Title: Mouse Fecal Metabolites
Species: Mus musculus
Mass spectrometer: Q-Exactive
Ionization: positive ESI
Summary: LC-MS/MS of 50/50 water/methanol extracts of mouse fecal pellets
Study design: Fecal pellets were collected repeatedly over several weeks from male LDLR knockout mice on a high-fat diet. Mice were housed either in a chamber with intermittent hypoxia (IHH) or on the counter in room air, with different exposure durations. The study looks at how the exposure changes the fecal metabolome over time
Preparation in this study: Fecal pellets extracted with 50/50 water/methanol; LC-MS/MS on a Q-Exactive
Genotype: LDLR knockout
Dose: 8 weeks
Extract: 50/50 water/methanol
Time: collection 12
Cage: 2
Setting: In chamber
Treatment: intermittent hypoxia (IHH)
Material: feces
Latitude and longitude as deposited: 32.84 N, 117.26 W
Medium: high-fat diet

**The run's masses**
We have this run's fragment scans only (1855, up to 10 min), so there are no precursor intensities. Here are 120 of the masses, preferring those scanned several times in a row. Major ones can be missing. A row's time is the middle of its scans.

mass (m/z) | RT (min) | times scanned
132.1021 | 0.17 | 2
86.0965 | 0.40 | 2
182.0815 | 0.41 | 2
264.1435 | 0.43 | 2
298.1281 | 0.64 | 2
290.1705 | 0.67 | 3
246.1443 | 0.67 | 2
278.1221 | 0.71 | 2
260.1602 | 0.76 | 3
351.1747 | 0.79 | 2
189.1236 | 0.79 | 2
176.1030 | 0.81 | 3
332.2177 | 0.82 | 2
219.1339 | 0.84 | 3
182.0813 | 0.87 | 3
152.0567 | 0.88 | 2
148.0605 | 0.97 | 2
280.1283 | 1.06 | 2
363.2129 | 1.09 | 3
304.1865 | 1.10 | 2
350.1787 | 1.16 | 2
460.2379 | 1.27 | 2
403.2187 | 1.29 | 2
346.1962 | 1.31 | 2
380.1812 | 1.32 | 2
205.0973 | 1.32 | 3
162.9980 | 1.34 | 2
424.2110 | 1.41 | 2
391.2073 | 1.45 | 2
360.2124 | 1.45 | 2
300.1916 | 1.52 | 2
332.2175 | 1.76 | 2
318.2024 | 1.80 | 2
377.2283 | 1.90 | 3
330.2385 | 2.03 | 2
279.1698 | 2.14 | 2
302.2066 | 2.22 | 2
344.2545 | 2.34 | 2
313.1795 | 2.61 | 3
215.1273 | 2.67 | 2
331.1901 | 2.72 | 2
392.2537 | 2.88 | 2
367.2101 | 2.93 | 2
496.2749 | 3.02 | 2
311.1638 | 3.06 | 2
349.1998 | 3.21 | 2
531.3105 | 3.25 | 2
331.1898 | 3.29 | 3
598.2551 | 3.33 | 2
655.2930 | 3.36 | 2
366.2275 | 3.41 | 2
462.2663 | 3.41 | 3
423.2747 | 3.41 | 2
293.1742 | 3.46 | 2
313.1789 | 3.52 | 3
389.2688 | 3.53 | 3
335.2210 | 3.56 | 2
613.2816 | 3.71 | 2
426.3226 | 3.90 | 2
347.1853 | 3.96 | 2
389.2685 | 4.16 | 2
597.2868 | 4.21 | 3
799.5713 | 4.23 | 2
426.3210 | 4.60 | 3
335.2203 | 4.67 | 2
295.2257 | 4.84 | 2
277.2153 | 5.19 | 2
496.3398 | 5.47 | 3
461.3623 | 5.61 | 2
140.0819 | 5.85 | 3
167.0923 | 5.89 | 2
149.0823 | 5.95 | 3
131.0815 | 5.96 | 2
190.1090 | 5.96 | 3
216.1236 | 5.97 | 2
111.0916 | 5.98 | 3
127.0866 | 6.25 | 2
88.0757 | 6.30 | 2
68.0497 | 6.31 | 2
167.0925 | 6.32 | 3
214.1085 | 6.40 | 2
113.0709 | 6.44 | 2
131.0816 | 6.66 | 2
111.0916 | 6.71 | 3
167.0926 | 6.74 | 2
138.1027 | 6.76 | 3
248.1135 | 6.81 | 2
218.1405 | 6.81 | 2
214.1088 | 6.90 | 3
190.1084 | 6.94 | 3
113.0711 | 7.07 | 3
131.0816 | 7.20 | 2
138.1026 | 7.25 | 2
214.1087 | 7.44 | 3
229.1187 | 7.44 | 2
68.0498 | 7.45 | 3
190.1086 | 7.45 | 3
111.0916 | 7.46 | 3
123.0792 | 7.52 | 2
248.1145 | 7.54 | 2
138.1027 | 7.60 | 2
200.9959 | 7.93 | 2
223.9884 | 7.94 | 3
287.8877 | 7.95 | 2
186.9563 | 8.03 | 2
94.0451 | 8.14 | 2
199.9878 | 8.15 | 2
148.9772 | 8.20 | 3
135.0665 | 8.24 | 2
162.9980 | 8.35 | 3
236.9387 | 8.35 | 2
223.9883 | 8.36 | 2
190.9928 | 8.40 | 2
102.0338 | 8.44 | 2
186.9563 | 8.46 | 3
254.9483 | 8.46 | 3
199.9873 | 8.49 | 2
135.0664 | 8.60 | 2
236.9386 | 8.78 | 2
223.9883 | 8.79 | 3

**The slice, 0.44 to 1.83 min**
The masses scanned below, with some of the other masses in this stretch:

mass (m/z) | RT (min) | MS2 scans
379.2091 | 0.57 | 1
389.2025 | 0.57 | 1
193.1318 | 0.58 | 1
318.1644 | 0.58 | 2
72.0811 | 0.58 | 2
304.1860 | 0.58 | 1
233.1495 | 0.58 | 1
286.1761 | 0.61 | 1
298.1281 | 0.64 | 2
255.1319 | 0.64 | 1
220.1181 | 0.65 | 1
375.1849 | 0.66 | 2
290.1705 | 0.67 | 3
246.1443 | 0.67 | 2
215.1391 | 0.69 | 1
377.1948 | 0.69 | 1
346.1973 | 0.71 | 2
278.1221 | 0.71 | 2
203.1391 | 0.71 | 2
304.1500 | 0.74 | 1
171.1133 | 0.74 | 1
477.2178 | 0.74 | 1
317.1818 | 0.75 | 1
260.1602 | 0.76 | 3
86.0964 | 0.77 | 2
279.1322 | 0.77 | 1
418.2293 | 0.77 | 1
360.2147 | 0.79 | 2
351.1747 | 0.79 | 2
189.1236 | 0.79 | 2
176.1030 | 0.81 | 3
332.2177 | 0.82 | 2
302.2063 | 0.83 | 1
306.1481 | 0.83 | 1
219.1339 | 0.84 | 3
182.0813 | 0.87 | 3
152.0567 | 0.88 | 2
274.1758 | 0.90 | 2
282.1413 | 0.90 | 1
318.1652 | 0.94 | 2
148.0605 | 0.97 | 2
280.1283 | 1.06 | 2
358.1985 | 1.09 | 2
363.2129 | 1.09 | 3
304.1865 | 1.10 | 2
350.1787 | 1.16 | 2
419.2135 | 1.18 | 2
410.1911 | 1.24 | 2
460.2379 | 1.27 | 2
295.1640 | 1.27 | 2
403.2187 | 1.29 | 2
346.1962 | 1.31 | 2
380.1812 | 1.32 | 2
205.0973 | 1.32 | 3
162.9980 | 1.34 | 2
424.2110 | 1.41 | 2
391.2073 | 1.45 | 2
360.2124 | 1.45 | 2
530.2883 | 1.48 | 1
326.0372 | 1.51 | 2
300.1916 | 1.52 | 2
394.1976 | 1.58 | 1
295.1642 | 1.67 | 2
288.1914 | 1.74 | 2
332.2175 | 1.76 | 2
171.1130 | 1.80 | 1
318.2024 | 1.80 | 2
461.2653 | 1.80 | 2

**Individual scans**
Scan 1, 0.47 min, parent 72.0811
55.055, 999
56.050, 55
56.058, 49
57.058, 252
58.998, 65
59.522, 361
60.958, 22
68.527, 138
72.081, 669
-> Best ion formula, uncertain: C4H10N+. (p = 0.87).
Peaks: 72.081: C4H10N+ (precursor); 56.050: C3H6N+; 55.055: C4H7+

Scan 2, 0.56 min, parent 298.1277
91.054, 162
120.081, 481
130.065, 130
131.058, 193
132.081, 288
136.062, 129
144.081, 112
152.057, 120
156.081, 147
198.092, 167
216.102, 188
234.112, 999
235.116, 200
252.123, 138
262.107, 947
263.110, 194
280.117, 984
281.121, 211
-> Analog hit: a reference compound | O=CC(NC(Cc1ccccc1)C(=O)O)C(O)C(O)C(O)CO | [M+H]+ | delta -30.0106 | -CH2O. 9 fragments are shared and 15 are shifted. Likely C14H19NO6, observed as [M+H]+. Treat the relationship as a lead only.
Peaks: 280.117: C14H18NO5+; 262.107: C14H16NO4+; 252.123: C13H18NO4+; 234.112: C13H16NO3+; 216.102: C13H14NO2+; 198.092: C13H12NO+; 156.081: C11H10N+; 144.081: C10H10N+; 132.081: C9H10N+; 130.065: C9H8N+; 120.081: C8H10N+; 91.054: C7H7+

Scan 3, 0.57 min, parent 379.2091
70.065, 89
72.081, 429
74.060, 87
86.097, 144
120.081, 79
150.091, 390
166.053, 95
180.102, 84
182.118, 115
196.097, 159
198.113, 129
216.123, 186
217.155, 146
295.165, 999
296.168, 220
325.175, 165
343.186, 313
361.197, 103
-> C16H31N2O8+; most likely C16H30N2O8 as [M+H]+. No structure assigned. (p = 0.98).
Candidates for C16H30N2O8 [M+H]+, with the chance of each: 12% CC(C)C(NC(=O)C(NCC(=O)C(O)C(O)C(O)CO)C(C)C)C(=O)O (in silico); 4% CC(C)C(NC(=O)C(NCC1(O)OC(CO)C(O)C1O)C(C)C)C(=O)O (in silico); 84% none of these
Peaks: 361.197: C16H29N2O7+; 343.186: C16H27N2O6+; 325.175: C16H25N2O5+; 295.165: C15H23N2O4+; 217.155: C10H21N2O3+; 216.123: C10H18NO4+; 198.113: C10H16NO3+; 196.097: C10H14NO3+; 182.118: C10H16NO2+; 180.102: C10H14NO2+; 150.091: C9H12NO+; 120.081: C8H10N+; 86.097: C5H12N+; 74.060: C3H8NO+; 72.081: C4H10N+; 70.065: C4H8N+

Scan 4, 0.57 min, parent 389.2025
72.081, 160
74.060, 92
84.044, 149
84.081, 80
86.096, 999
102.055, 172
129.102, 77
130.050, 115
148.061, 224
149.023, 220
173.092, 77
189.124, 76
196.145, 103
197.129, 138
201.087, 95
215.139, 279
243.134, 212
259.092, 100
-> C16H29N4O7+; most likely C16H28N4O7 as [M+H]+. No structure assigned. (p = 1.00). Likely class: Polypeptides.
Peaks: 259.092: C10H15N2O6+; 243.134: C11H19N2O4+; 215.139: C10H19N2O3+; 201.087: C8H13N2O4+; 197.129: C10H17N2O2+; 196.145: C10H18N3O+; 189.124: C8H17N2O3+; 173.092: C7H13N2O3+; 149.023: C8H5O3+; 148.061: C5H10NO4+; 130.050: C5H8NO3+; 129.102: C6H13N2O+; 102.055: C4H8NO2+; 86.096: C5H12N+; 84.081: C5H10N+; 84.044: C4H6NO+; 74.060: C3H8NO+; 72.081: C4H10N+

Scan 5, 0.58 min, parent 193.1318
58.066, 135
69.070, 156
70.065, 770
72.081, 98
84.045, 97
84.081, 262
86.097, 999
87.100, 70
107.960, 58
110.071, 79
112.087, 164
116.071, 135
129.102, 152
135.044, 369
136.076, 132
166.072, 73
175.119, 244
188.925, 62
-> C9H18N2NaO+; most likely C9H18N2O as [M+Na]+. No structure assigned. Another ion of the same compound would help confirm this. (p = 0.74).
Peaks: 129.102: C6H13N2O+; 86.097: C5H12N+; 84.081: C5H10N+; 84.045: C4H6NO+; 72.081: C4H10N+; 70.065: C4H8N+; 69.070: C5H9+; 58.066: C3H8N+

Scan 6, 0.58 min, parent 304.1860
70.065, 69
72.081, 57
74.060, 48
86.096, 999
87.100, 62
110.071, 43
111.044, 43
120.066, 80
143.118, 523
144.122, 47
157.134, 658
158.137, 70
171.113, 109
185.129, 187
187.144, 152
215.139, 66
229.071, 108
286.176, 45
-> C13H26N3O5+; most likely C13H25N3O5 as [M+H]+. No structure assigned. (p = 0.98). Likely class: Polypeptides.
Candidates for C13H25N3O5 [M+H]+, with the chance of each: 24% Ile-Ala-Thr, CCC(C)C(N)C(=O)NC(C)C(=O)NC(C(=O)O)C(C)O; 6% Leu-Ala-Thr, CC(C)CC(N)C(=O)NC(C)C(=O)NC(C(=O)O)C(C)O; 70% none of these
Peaks: 286.176: C13H24N3O4+; 215.139: C10H19N2O3+; 187.144: C9H19N2O2+; 185.129: C9H17N2O2+; 171.113: C8H15N2O2+; 157.134: C8H17N2O+; 143.118: C7H15N2O+; 120.066: C4H10NO3+; 111.044: C6H7O2+; 110.071: C5H8N3+; 86.096: C5H12N+; 74.060: C3H8NO+; 72.081: C4H10N+; 70.065: C4H8N+

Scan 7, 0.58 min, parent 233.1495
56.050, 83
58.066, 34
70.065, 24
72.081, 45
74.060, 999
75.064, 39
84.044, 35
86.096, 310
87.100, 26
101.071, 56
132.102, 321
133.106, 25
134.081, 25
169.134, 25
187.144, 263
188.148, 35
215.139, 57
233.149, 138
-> C10H21N2O4+; most likely C10H20N2O4 as [M+H]+. No structure assigned. (p = 0.98). Likely class: Carboxylic acids and derivatives.
Peaks: 233.149: C10H21N2O4+ (precursor); 215.139: C10H19N2O3+; 187.144: C9H19N2O2+; 132.102: C6H14NO2+; 101.071: C4H9N2O+; 86.096: C5H12N+; 74.060: C3H8NO+; 72.081: C4H10N+; 56.050: C3H6N+

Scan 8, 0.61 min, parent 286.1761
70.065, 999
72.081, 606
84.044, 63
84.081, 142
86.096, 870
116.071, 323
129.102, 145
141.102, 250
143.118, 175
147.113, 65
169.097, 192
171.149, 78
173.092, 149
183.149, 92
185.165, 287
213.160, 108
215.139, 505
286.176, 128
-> Comes out with scan 6, and together they fit one molecule, C13H25N3O5, as [M+H]+ there and [M+H-H2O]+ here. The ion is then C13H24N3O4+.
Peaks: 286.176: C13H24N3O4+ (precursor); 215.139: C10H19N2O3+; 213.160: C11H21N2O2+; 185.165: C10H21N2O+; 183.149: C10H19N2O+; 173.092: C7H13N2O3+; 171.149: C9H19N2O+; 169.097: C8H13N2O2+; 147.113: C6H15N2O2+; 143.118: C7H15N2O+; 141.102: C7H13N2O+; 129.102: C6H13N2O+; 116.071: C5H10NO2+; 86.096: C5H12N+; 84.081: C5H10N+; 84.044: C4H6NO+; 72.081: C4H10N+; 70.065: C4H8N+

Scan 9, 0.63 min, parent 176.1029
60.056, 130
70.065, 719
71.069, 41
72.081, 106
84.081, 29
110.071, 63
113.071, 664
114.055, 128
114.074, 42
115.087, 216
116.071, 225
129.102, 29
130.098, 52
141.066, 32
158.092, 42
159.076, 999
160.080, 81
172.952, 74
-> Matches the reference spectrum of Citrulline. Formula C6H13N3O3, ion [M+H]+, structure C(N)(CCCNC(N)=O)C(=O)O.
Peaks: 159.076: C6H11N2O3+; 141.066: C6H9N2O2+; 130.098: C5H12N3O+; 116.071: C5H10NO2+; 115.087: C5H11N2O+; 114.055: C5H8NO2+; 113.071: C5H9N2O+; 70.065: C4H8N+

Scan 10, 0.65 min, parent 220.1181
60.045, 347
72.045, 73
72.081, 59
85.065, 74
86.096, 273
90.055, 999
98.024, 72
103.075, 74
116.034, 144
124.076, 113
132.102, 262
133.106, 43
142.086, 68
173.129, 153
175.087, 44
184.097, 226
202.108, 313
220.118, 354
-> Tentative: pantothenic acid (C9H17NO5, [M+H]+), C(=O)(O)CCNC(=O)C(O)C(C)(C)CO, or a close isomer.
Peaks: 220.118: C9H18NO5+ (precursor); 202.108: C9H16NO4+; 184.097: C9H14NO3+; 142.086: C7H12NO2+; 124.076: C7H10NO+; 116.034: C4H6NO3+; 103.075: C5H11O2+; 98.024: C4H4NO2+; 90.055: C3H8NO2+; 86.096: C5H12N+; 85.065: C5H9O+; 72.045: C3H6NO+

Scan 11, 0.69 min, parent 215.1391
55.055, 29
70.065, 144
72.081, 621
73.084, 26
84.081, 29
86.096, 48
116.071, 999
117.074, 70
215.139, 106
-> [M+H]+ of Valylproline (C10H18N2O3); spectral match. C1(C(=O)O)CCCN1C(=O)C(N)C(C)C.
Peaks: 215.139: C10H19N2O3+ (precursor); 116.071: C5H10NO2+; 86.096: C5H12N+; 84.081: C5H10N+; 72.081: C4H10N+ valine immonium; 70.065: C4H8N+ pyrrolinium (proline/pyrrolidine immonium); 55.055: C4H7+

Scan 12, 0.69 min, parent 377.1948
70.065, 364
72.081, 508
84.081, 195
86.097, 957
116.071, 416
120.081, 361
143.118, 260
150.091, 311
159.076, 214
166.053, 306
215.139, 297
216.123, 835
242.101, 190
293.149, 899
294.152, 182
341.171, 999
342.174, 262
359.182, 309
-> C16H29N2O8+; most likely C16H28N2O8 as [M+H]+. No structure assigned. (p = 0.95).
Peaks: 359.182: C16H27N2O7+; 341.171: C16H25N2O6+; 293.149: C15H21N2O4+; 242.101: C11H16NO5+; 216.123: C10H18NO4+; 215.139: C10H19N2O3+; 166.053: C11H6N2+•; 159.076: C6H11N2O3+; 150.091: C9H12NO+; 143.118: C7H15N2O+; 120.081: C8H10N+; 116.071: C5H10NO2+; 86.097: C5H12N+; 84.081: C5H10N+; 72.081: C4H10N+; 70.065: C4H8N+

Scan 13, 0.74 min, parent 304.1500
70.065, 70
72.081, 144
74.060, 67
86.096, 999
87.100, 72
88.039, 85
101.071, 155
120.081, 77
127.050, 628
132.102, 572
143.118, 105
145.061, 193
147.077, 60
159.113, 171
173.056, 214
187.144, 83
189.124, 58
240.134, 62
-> C12H22N3O6+; most likely C12H21N3O6 as [M+H]+. No structure assigned. (p = 0.90).
Peaks: 240.134: C11H18N3O3+; 189.124: C8H17N2O3+; 187.144: C9H19N2O2+; 173.056: C6H9N2O4+; 159.113: C7H15N2O2+; 147.077: C5H11N2O3+; 145.061: C5H9N2O3+; 143.118: C7H15N2O+; 132.102: C6H14NO2+; 127.050: C5H7N2O2+; 120.081: C8H10N+; 101.071: C4H9N2O+; 88.039: C3H6NO2+; 86.096: C5H12N+; 74.060: C3H8NO+; 72.081: C4H10N+; 70.065: C4H8N+

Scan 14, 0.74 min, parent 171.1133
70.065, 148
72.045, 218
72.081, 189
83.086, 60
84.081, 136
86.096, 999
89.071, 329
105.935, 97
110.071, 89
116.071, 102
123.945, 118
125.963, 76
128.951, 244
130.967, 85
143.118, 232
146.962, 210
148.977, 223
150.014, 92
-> Composition C8H15N2O2+; not identified further. (p = 1.00).
Candidates, with the chance of each: 12% Gly-Ile, CCC(C)C(NC(=O)CN)C(=O)O as [M+H-H2O]+; 8% 3-(2-methylpropyl)piperazine-2,5-dione, CC(C)CC1NC(=O)CNC1=O as [M+H]+; 4% 2-methyl-5-propan-2-yl-2,5-dihydropyrazine-3,6-diol, CC1N=C(O)C(C(C)C)N=C1O as [M+H]+; 4% CCC(C)C1NC(=O)CNC1=O as [M+H]+; 72% none of these
Peaks: 143.118: C7H15N2O+; 116.071: C5H10NO2+; 89.071: C3H9N2O+; 86.096: C5H12N+; 84.081: C5H10N+; 83.086: C6H11+; 72.081: C4H10N+; 72.045: C3H6NO+; 70.065: C4H8N+

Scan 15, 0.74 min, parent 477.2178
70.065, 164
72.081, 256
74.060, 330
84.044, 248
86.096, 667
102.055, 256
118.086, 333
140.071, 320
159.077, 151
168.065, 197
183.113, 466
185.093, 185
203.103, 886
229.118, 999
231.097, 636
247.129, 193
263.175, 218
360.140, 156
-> C19H33N4O10+; most likely C19H32N4O10 as [M+H]+. No structure assigned. (p = 0.97).
Candidates for C19H32N4O10 [M+H]+, with the chance of each: 16% CC(C)C(NC(=O)C(CCC(=O)O)NC(=O)C(CCC(=O)O)NC(=O)C(N)C(C)O)C(=O)O (in silico); 84% none of these
Peaks: 360.140: C14H22N3O8+; 263.175: C15H23N2O2+; 247.129: C10H19N2O5+; 231.097: C9H15N2O5+; 229.118: C10H17N2O4+; 203.103: C8H15N2O4+; 185.093: C8H13N2O3+; 183.113: C9H15N2O2+; 168.065: C8H10NO3+; 159.077: C6H11N2O3+; 140.071: C7H10NO2+; 118.086: C5H12NO2+; 102.055: C4H8NO2+; 86.096: C5H12N+; 84.044: C4H6NO+; 74.060: C3H8NO+; 72.081: C4H10N+; 70.065: C4H8N+

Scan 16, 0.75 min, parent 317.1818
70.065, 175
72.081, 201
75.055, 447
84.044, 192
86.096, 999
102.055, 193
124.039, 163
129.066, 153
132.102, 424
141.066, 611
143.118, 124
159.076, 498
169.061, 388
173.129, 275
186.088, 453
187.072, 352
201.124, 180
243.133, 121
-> C13H25N4O5+; most likely C13H24N4O5 as [M+H]+. No structure assigned. (p = 0.98).
Candidates for C13H24N4O5 [M+H]+, with the chance of each: 5% Gln-Gly-Leu, CC(C)CC(NC(=O)CNC(=O)C(N)CCC(N)=O)C(=O)O; 5% Gln-Gly-Ile, CCC(C)C(NC(=O)CNC(=O)C(N)CCC(N)=O)C(=O)O; 90% none of these
Peaks: 243.133: C11H19N2O4+; 201.124: C9H17N2O3+; 187.072: C7H11N2O4+; 186.088: C7H12N3O3+; 173.129: C8H17N2O2+; 169.061: C7H9N2O3+; 159.076: C6H11N2O3+; 143.118: C7H15N2O+; 141.066: C6H9N2O2+; 132.102: C6H14NO2+; 129.066: C5H9N2O2+; 124.039: C6H6NO2+; 102.055: C4H8NO2+; 86.096: C5H12N+; 84.044: C4H6NO+; 75.055: C2H7N2O+; 72.081: C4H10N+; 70.065: C4H8N+

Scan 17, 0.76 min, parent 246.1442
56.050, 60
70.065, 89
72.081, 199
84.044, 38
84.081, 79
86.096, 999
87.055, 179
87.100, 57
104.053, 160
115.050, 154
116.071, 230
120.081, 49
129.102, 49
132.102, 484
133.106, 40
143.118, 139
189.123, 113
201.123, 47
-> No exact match. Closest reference: aspartylleucine, CC(C)CC(NC(=O)C(N)CC(=O)O)C(=O)O ([M+H]+ 247.1288), shifted by -0.9840 (+HN -O). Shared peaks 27, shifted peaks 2. Ion C10H20N3O4+, neutral C10H19N3O4. Treat the relationship as a lead only.
Peaks: 201.123: C9H17N2O3+; 189.123: C8H17N2O3+; 143.118: C7H15N2O+; 132.102: C6H14NO2+; 129.102: C6H13N2O+; 120.081: C8H10N+; 116.071: C5H10NO2+; 115.050: C4H7N2O2+; 87.055: C3H7N2O+; 86.096: C5H12N+; 84.081: C5H10N+; 84.044: C4H6NO+; 72.081: C4H10N+; 70.065: C4H8N+; 56.050: C3H6N+

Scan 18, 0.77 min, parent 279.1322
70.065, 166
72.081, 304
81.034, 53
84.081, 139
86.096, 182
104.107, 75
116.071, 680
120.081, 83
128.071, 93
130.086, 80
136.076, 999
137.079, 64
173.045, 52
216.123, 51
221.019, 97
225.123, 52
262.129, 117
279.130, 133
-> Tentative: tyrosyl-proline (C14H18N2O4, [M+H]+), NC(Cc1ccc(O)cc1)C(=O)N1CCCC1C(=O)O, or a close isomer.
Peaks: 136.076: C8H10NO+; 120.081: C8H10N+; 116.071: C5H10NO2+; 86.096: C5H12N+; 84.081: C5H10N+; 72.081: C4H10N+; 70.065: C4H8N+

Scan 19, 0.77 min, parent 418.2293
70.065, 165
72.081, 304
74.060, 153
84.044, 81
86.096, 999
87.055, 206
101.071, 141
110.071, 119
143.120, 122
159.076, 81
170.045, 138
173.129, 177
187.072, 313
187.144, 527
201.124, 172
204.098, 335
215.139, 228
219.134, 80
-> C17H32N5O7+; most likely C17H31N5O7 as [M+H]+. No structure assigned. (p = 0.98).
Candidates for C17H31N5O7 [M+H]+, with the chance of each: 10% CC(C)CC(NC(=O)C(N)C(C)O)C(=O)NC(CC(N)=O)C(=O)NC(C)C(=O)O (in silico); 4% CCC(C)C(NC(=O)C(N)C(C)O)C(=O)NC(CC(N)=O)C(=O)NC(C)C(=O)O (in silico); 86% none of these
Peaks: 219.134: C9H19N2O4+; 215.139: C10H19N2O3+; 204.098: C7H14N3O4+; 201.124: C9H17N2O3+; 187.144: C9H19N2O2+; 187.072: C7H11N2O4+; 173.129: C8H17N2O2+; 170.045: C7H8NO4+; 159.076: C6H11N2O3+; 110.071: C5H8N3+; 101.071: C4H9N2O+; 87.055: C3H7N2O+; 86.096: C5H12N+; 84.044: C4H6NO+; 74.060: C3H8NO+; 72.081: C4H10N+; 70.065: C4H8N+

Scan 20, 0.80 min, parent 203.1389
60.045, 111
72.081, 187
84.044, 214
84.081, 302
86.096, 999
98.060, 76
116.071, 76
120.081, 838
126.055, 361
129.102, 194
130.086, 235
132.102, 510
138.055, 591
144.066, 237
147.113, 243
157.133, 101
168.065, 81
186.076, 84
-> C9H19N2O3+; most likely C9H18N2O3 as [M+H]+. No structure assigned. (p = 0.99). Likely class: Carboxylic acids and derivatives.
Candidates for C9H18N2O3 [M+H]+, with the chance of each: 7% Ala-Ile, CCC(C)C(NC(=O)C(C)N)C(=O)O; 6% Ala-Leu, CC(C)CC(NC(=O)C(C)N)C(=O)O; 87% none of these
Peaks: 157.133: C8H17N2O+; 147.113: C6H15N2O2+; 144.066: C6H10NO3+; 132.102: C6H14NO2+; 130.086: C6H12NO2+; 129.102: C6H13N2O+; 126.055: C6H8NO2+; 120.081: C8H10N+; 116.071: C5H10NO2+; 98.060: C5H8NO+; 86.096: C5H12N+; 84.081: C5H10N+; 84.044: C4H6NO+; 72.081: C4H10N+; 60.045: C2H6NO+

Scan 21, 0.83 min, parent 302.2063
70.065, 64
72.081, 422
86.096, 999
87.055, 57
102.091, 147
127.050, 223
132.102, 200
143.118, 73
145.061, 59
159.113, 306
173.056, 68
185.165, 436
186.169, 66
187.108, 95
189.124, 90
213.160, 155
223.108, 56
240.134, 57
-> C14H28N3O4+; most likely C14H27N3O4 as [M+H]+. No structure assigned. (p = 1.00). Likely class: Polypeptides.
Candidates for C14H27N3O4 [M+H]+, with the chance of each: 6% Ile-Val-Ala, CCC(C)C(N)C(=O)NC(C(=O)NC(C)C(=O)O)C(C)C; 4% Val-Ile-Ala, CCC(C)C(NC(=O)C(N)C(C)C)C(=O)NC(C)C(=O)O; 90% none of these
Peaks: 240.134: C11H18N3O3+; 213.160: C11H21N2O2+; 189.124: C8H17N2O3+; 187.108: C8H15N2O3+; 185.165: C10H21N2O+; 173.056: C6H9N2O4+; 159.113: C7H15N2O2+; 145.061: C5H9N2O3+; 143.118: C7H15N2O+; 132.102: C6H14NO2+; 127.050: C5H7N2O2+; 102.091: C5H12NO+; 87.055: C3H7N2O+; 86.096: C5H12N+; 72.081: C4H10N+; 70.065: C4H8N+

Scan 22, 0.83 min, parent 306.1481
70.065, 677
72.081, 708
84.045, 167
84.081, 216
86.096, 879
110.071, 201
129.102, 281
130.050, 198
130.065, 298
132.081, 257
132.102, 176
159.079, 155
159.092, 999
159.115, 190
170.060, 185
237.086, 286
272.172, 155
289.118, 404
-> Formula C12H23N3O4S ([M+H]+), rings plus double bonds: 3. No structure assigned.
Peaks: 170.060: C3H12N3O3S+; 159.092: C10H11N2+; 159.079: C9H9N3+•; 132.102: C6H14NO2+; 132.081: C9H10N+; 130.065: C9H8N+; 130.050: C5H8NO3+; 129.102: C6H13N2O+; 110.071: C5H8N3+; 86.096: C5H12N+; 84.081: C5H10N+; 84.045: C4H6NO+; 72.081: C4H10N+; 70.065: C4H8N+

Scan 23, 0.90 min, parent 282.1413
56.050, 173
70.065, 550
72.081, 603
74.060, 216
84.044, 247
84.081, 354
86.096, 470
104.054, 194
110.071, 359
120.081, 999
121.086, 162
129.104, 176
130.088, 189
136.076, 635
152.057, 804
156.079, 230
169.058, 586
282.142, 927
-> C11H21N3NaO4+; most likely C11H21N3O4 as [M+Na]+. No structure assigned. Another ion of the same compound would help confirm this. (p = 0.83).
Peaks: 282.142: C11H21N3NaO4+ (precursor); 169.058: C5H10N2NaO3+; 136.076: C8H10NO+; 120.081: C8H10N+; 110.071: C5H8N3+; 86.096: C5H12N+; 84.081: C5H10N+; 84.044: C4H6NO+; 74.060: C3H8NO+; 72.081: C4H10N+; 70.065: C4H8N+; 56.050: C3H6N+

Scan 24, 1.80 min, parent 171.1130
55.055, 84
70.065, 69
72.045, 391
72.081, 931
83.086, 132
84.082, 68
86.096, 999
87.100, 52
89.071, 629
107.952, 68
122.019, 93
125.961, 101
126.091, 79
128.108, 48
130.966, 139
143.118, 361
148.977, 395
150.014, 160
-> C8H15N2O2+; most likely C8H14N2O2 as [M+H]+. No structure assigned. (p = 0.71).
Candidates for C8H14N2O2 [M+H]+, with the chance of each: 12% 2-methyl-5-propan-2-yl-2,5-dihydropyrazine-3,6-diol, CC1N=C(O)C(C(C)C)N=C1O; 4% 3-(2-methylpropyl)piperazine-2,5-dione, CC(C)CC1NC(=O)CNC1=O; 84% none of these
Peaks: 143.118: C7H15N2O+; 126.091: C7H12NO+; 89.071: C3H9N2O+; 86.096: C5H12N+; 84.082: C5H10N+; 83.086: C6H11+; 72.081: C4H10N+; 72.045: C3H6NO+; 70.065: C4H8N+; 55.055: C4H7+

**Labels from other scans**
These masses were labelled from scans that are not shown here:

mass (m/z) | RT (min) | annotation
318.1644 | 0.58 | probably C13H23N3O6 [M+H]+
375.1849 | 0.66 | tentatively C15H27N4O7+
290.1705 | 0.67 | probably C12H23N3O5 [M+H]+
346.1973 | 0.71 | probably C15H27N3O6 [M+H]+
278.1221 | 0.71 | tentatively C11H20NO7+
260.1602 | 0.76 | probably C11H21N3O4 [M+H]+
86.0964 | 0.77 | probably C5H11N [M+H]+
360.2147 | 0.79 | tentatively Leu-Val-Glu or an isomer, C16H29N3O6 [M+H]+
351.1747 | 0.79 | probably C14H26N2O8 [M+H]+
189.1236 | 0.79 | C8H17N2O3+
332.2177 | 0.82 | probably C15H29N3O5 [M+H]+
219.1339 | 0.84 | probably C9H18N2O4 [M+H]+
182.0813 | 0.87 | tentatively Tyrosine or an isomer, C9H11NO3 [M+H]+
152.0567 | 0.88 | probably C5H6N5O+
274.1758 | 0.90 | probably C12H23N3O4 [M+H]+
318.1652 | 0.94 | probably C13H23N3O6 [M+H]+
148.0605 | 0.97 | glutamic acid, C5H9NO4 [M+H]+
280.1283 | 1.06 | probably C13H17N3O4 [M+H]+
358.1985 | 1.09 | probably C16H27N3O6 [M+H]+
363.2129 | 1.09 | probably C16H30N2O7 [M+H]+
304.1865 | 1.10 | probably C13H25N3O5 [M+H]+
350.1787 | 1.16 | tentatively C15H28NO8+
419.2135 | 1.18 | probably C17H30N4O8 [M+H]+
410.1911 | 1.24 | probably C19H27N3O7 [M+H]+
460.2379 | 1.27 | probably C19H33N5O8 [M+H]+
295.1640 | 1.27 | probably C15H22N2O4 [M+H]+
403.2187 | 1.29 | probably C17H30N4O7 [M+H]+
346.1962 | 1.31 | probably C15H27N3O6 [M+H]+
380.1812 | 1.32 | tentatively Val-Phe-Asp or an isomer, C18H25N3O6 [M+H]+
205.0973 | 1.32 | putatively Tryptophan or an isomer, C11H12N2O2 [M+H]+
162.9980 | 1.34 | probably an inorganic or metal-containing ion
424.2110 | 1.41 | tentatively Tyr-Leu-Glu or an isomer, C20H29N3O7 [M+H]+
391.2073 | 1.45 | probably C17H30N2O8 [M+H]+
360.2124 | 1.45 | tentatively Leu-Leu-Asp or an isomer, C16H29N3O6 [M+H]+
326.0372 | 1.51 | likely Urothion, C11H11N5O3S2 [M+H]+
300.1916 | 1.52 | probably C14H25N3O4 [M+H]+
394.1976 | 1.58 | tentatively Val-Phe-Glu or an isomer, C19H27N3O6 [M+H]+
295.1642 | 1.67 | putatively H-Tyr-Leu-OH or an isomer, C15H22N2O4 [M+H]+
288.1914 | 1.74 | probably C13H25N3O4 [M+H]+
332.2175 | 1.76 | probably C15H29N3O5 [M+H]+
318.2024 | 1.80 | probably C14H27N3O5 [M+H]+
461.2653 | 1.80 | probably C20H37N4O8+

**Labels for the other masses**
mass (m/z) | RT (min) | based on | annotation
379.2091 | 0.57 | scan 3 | probably C16H30N2O8 [M+H]+
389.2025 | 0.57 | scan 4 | probably C16H28N4O7 [M+H]+
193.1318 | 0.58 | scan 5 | probably C9H18N2O [M+Na]+
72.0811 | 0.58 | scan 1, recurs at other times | tentatively C4H10N+ (perhaps background, or a peak's tail)
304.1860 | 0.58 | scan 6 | probably C13H25N3O5 [M+H]+
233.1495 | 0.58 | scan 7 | probably C10H20N2O4 [M+H]+
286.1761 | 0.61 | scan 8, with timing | probably [M+H-H2O]+ of the molecule that gives 304.1860 (C13H25N3O5)
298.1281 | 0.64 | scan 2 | probably C14H19NO6 [M+H]+
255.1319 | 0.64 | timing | probably [M+Na]+ of the molecule that gives 233.1495 (C10H20N2O4)
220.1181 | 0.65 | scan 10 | tentatively pantothenic acid or an isomer, C9H17NO5 [M+H]+
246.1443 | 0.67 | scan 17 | probably C10H19N3O4 [M+H]+
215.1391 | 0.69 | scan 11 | putatively Valylproline, C10H18N2O3 [M+H]+
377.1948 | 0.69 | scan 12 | probably C16H28N2O8 [M+H]+
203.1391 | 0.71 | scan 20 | probably C9H18N2O3 [M+H]+
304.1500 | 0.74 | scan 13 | probably C12H21N3O6 [M+H]+
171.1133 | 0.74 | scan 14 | C8H15N2O2+
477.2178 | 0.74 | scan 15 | probably C19H32N4O10 [M+H]+
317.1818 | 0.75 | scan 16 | probably C13H24N4O5 [M+H]+
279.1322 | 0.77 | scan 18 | tentatively tyrosyl-proline or an isomer, C14H18N2O4 [M+H]+
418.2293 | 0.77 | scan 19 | probably C17H31N5O7 [M+H]+
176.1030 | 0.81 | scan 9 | putatively Citrulline, C6H13N3O3 [M+H]+
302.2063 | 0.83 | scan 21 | probably C14H27N3O4 [M+H]+
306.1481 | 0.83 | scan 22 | probably C12H23N3O4S [M+H]+
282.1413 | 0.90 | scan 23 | probably C11H21N3O4 [M+Na]+
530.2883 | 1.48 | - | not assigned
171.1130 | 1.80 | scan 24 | probably C8H14N2O2 [M+H]+

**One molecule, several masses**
- At 0.58 min, 2 masses probably come from one molecule, C13H25N3O5: 304.1860 [M+H]+ and 286.1761 [M+H-H2O]+.
- At 0.58 min, 2 masses probably come from one molecule, C10H20N2O4: 233.1495 [M+H]+ and 255.1319 [M+Na]+.